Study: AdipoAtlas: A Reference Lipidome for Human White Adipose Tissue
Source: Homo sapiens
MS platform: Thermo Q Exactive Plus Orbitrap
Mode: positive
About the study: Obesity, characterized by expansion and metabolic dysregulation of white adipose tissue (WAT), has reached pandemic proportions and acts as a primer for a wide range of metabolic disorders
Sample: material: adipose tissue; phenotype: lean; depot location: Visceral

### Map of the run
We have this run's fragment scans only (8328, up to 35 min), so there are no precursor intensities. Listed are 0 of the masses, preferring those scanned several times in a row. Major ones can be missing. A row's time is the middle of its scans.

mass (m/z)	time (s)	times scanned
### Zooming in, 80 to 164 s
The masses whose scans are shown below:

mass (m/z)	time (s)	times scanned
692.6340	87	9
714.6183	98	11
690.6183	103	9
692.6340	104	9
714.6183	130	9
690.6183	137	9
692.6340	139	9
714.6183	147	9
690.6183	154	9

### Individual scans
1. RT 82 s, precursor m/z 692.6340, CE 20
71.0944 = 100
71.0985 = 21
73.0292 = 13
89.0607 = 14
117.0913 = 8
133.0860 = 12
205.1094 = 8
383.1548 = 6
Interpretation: Ion formula probably C47H82NO2+. A better scan would help confirm this. Some main peaks are unassigned, so the spectrum may be mixed.

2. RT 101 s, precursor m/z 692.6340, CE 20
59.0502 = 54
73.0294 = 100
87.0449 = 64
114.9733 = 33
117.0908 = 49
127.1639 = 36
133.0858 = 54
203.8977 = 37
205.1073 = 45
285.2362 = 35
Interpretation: Ion formula probably C47H82NO2+. A better scan would help confirm this.
Annotated peaks:
  59.0502 = C3H7O+
  73.0294 = C3H5O2+
  87.0449 = C4H7O2+
  117.0908 = C6H13O2+

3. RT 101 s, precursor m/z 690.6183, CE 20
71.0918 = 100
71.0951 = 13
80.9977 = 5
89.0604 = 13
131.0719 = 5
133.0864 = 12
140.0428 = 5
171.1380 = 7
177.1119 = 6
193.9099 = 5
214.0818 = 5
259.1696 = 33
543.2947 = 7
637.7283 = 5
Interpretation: Ion formula probably C47H80NO2+. A better scan would help confirm this. Some main peaks are unassigned, so the spectrum may be mixed.

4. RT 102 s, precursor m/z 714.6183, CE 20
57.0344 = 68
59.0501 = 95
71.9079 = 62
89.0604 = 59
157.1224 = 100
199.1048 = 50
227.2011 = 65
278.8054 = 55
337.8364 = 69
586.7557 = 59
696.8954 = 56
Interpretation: Ion formula probably C47H81NNaO2+. This ion alone may not settle the call.
Annotated peaks:
  57.0344 = C3H5O+
  59.0501 = C3H7O+
  227.2011 = C14H27O2+

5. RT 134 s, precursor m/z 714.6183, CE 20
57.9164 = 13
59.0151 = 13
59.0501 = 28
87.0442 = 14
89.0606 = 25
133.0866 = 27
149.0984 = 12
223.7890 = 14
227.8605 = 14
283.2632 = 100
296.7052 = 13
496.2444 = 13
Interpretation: Ion formula probably C47H81NNaO2+. This ion alone may not settle the call.
Annotated peaks:
  59.0501 = C3H7O+
  87.0442 = C4H7O2+
  283.2632 = C18H35O2+

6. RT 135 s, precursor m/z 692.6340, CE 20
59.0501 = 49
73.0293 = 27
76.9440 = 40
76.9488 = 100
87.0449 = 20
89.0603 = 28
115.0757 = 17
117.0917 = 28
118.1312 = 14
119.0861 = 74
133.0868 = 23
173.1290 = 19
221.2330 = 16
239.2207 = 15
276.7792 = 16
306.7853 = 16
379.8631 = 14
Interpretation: Ion formula probably C47H82NO2+.

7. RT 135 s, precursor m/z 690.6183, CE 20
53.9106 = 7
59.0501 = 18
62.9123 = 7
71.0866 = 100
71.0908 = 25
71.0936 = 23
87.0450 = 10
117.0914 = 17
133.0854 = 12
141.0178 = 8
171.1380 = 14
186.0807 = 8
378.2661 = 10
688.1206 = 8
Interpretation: Ion formula probably C47H80NO2+. A better scan would help confirm this.
Structure candidates for C47H76O2 [M+NH4]+, most likely first:
  CCC=CCC=CCC=CCC=CCCCCCC(=O)OC1CCC2(C)C(=CCC3C2CCC2(C)C(C(C)CCC(C)C(C)C)CCC32)C1 0.23
  SE 29:1/18:4, CCC=CCC=CCC=CCC=CCCCCC(=O)OC1CCC2(C)C(=CCC3C2CCC2(C)C(C(C)CCC(CC)C(C)C)CCC32)C1 0.08
  other 0.69
Annotated peaks:
  59.0501 = C3H7O+
  71.0866 = C5H11+
  87.0450 = C4H7O2+
  117.0914 = C6H13O2+
  171.1380 = C10H19O2+

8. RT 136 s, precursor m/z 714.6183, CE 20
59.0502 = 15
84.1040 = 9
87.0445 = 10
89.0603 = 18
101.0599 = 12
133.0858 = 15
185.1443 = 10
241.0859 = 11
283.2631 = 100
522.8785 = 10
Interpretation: Ion formula probably C47H81NNaO2+. This ion alone may not settle the call.
Annotated peaks:
  59.0502 = C3H7O+
  87.0445 = C4H7O2+
  101.0599 = C5H9O2+
  283.2631 = C18H35O2+

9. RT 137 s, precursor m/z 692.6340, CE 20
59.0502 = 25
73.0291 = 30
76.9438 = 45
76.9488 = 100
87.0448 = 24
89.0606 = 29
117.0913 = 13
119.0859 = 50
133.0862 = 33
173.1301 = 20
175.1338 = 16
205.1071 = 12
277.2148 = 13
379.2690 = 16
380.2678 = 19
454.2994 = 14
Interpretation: Ion formula probably C47H82NO2+.

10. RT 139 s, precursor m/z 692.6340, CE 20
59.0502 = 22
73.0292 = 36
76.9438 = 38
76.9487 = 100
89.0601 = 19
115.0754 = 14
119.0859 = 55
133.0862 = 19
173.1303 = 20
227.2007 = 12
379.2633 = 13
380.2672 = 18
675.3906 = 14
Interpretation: Ion formula probably C47H82NO2+.

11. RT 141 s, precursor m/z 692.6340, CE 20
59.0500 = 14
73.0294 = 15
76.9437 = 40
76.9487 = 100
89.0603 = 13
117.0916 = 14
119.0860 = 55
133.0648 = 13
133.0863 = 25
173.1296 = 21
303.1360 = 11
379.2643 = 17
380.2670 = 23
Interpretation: Ion formula probably C47H82NO2+.

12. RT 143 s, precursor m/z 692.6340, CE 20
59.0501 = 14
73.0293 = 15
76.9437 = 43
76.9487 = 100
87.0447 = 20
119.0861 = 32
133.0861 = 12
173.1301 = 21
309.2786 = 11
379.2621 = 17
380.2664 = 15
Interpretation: Ion formula probably C47H82NO2+.

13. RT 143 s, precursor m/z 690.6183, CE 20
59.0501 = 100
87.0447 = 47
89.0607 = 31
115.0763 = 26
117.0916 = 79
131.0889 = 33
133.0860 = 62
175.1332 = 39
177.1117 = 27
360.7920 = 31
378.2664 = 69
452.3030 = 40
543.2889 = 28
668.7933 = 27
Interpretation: Ion formula probably C47H80NO2+.

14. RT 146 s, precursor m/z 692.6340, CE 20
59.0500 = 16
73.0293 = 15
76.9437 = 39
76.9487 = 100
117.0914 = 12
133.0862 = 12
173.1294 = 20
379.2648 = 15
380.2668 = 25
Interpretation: Ion formula probably C47H82NO2+.

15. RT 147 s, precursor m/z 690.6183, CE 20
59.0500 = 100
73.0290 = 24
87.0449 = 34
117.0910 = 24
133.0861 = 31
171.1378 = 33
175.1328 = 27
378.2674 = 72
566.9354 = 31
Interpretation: Ion formula probably C47H80NO2+.
Structure candidates for C47H76O2 [M+NH4]+, most likely first:
  CCC=CCC=CCC=CCC=CCCCCCC(=O)OC1CCC2(C)C(=CCC3C2CCC2(C)C(C(C)CCC(C)C(C)C)CCC32)C1 0.19
  SE 29:1/18:4, CCC=CCC=CCC=CCC=CCCCCC(=O)OC1CCC2(C)C(=CCC3C2CCC2(C)C(C(C)CCC(CC)C(C)C)CCC32)C1 0.08
  other 0.73
Annotated peaks:
  59.0500 = C3H7O+
  73.0290 = C3H5O2+
  87.0449 = C4H7O2+
  117.0910 = C6H13O2+
  171.1378 = C10H19O2+

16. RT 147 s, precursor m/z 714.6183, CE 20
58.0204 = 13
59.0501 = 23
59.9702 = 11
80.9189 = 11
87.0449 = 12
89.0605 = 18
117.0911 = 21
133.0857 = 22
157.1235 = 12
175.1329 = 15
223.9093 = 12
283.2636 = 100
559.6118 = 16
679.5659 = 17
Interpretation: Ion formula probably C47H81NNaO2+. This ion alone may not settle the call.
Annotated peaks:
  59.0501 = C3H7O+
  87.0449 = C4H7O2+
  117.0911 = C6H13O2+
  283.2636 = C18H35O2+

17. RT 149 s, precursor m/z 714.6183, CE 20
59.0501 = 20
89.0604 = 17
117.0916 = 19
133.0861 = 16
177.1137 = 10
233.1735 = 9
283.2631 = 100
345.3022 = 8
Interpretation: Ion formula probably C47H81NNaO2+. This ion alone may not settle the call.
Annotated peaks:
  59.0501 = C3H7O+
  117.0916 = C6H13O2+
  283.2631 = C18H35O2+

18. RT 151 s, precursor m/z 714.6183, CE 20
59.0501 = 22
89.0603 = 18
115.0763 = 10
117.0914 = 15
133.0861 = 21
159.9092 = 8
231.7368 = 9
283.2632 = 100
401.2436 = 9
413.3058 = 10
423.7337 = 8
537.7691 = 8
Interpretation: Ion formula probably C47H81NNaO2+. This ion alone may not settle the call.
Annotated peaks:
  59.0501 = C3H7O+
  115.0763 = C6H11O2+
  117.0914 = C6H13O2+
  283.2632 = C18H35O2+

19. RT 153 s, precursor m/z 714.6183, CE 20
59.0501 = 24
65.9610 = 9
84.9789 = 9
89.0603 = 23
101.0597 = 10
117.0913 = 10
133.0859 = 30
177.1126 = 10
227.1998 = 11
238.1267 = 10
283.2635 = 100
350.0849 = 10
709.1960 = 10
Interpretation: Ion formula probably C47H81NNaO2+. This ion alone may not settle the call.
Annotated peaks:
  59.0501 = C3H7O+
  101.0597 = C5H9O2+
  117.0913 = C6H13O2+
  227.1998 = C14H27O2+
  283.2635 = C18H35O2+

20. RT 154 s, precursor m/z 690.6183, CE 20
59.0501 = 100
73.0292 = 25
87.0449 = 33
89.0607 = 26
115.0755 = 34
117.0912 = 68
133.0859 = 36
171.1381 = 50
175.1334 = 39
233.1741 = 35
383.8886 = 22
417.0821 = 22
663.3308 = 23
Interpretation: Ion formula probably C47H80NO2+.
Structure candidates for C47H76O2 [M+NH4]+, most likely first:
  CCC=CCC=CCC=CCC=CCCCCCC(=O)OC1CCC2(C)C(=CCC3C2CCC2(C)C(C(C)CCC(C)C(C)C)CCC32)C1 0.19
  SE 29:1/18:4, CCC=CCC=CCC=CCC=CCCCCC(=O)OC1CCC2(C)C(=CCC3C2CCC2(C)C(C(C)CCC(CC)C(C)C)CCC32)C1 0.08
  other 0.73
Annotated peaks:
  59.0501 = C3H7O+
  73.0292 = C3H5O2+
  87.0449 = C4H7O2+
  115.0755 = C6H11O2+
  117.0912 = C6H13O2+
  171.1381 = C10H19O2+

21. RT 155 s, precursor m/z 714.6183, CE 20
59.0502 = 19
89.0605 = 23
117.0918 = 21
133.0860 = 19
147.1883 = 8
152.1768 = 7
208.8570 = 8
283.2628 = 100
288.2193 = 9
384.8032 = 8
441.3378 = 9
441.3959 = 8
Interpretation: Ion formula probably C47H81NNaO2+. This ion alone may not settle the call.
Annotated peaks:
  59.0502 = C3H7O+
  117.0918 = C6H13O2+
  283.2628 = C18H35O2+

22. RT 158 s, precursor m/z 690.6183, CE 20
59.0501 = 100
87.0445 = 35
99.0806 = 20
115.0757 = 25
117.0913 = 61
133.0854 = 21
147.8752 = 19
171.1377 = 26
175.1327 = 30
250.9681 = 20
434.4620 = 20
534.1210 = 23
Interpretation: Ion formula probably C47H80NO2+.
Structure candidates for C47H76O2 [M+NH4]+, most likely first:
  CCC=CCC=CCC=CCC=CCCCCCC(=O)OC1CCC2(C)C(=CCC3C2CCC2(C)C(C(C)CCC(C)C(C)C)CCC32)C1 0.18
  SE 29:1/18:4, CCC=CCC=CCC=CCC=CCCCCC(=O)OC1CCC2(C)C(=CCC3C2CCC2(C)C(C(C)CCC(CC)C(C)C)CCC32)C1 0.08
  other 0.74
Annotated peaks:
  59.0501 = C3H7O+
  87.0445 = C4H7O2+
  99.0806 = C6H11O+
  115.0757 = C6H11O2+
  117.0913 = C6H13O2+
  171.1377 = C10H19O2+

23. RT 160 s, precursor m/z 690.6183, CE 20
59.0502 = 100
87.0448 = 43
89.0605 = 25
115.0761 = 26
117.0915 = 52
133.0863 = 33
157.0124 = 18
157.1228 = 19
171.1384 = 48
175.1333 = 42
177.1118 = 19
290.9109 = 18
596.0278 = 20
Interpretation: Ion formula probably C47H80NO2+.
Structure candidates for C47H76O2 [M+NH4]+, most likely first:
  CCC=CCC=CCC=CCC=CCCCCCC(=O)OC1CCC2(C)C(=CCC3C2CCC2(C)C(C(C)CCC(C)C(C)C)CCC32)C1 0.18
  SE 29:1/18:4, CCC=CCC=CCC=CCC=CCCCCC(=O)OC1CCC2(C)C(=CCC3C2CCC2(C)C(C(C)CCC(CC)C(C)C)CCC32)C1 0.08
  other 0.74
Annotated peaks:
  59.0502 = C3H7O+
  87.0448 = C4H7O2+
  115.0761 = C6H11O2+
  117.0915 = C6H13O2+
  171.1384 = C10H19O2+

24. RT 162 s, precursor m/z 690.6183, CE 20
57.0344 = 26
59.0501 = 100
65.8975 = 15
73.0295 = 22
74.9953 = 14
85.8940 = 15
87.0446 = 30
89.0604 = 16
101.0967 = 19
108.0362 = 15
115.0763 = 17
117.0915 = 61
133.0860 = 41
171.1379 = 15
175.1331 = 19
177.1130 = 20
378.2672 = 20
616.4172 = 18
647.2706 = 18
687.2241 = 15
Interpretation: Ion formula probably C47H80NO2+.
Structure candidates for C47H76O2 [M+NH4]+, most likely first:
  CCC=CCC=CCC=CCC=CCCCCCC(=O)OC1CCC2(C)C(=CCC3C2CCC2(C)C(C(C)CCC(C)C(C)C)CCC32)C1 0.18
  SE 29:1/18:4, CCC=CCC=CCC=CCC=CCCCCC(=O)OC1CCC2(C)C(=CCC3C2CCC2(C)C(C(C)CCC(CC)C(C)C)CCC32)C1 0.08
  other 0.74
Annotated peaks:
  57.0344 = C3H5O+
  59.0501 = C3H7O+
  73.0295 = C3H5O2+
  87.0446 = C4H7O2+
  101.0967 = C6H13O+
  115.0763 = C6H11O2+
  117.0915 = C6H13O2+
  171.1379 = C10H19O2+

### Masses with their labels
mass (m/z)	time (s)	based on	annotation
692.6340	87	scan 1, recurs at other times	tentatively C47H82NO2+ (the spectrum may be mixed) (perhaps background, or a peak's tail)
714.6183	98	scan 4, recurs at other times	tentatively C47H81NNaO2+ (perhaps background, or a peak's tail)
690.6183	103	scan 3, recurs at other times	tentatively C47H80NO2+ (the spectrum may be mixed) (perhaps background, or a peak's tail)
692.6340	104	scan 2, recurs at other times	tentatively C47H82NO2+ (perhaps background, or a peak's tail)
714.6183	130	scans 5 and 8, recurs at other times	tentatively C47H81NNaO2+ (perhaps background, or a peak's tail)
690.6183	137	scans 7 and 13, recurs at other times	tentatively C47H80NO2+ (perhaps background, or a peak's tail)
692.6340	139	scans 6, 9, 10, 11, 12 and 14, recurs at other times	tentatively C47H82NO2+ (perhaps background, or a peak's tail)
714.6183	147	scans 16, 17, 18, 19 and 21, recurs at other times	tentatively C47H81NNaO2+ (perhaps background, or a peak's tail)
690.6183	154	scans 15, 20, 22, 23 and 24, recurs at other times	tentatively C47H80NO2+ (perhaps background, or a peak's tail)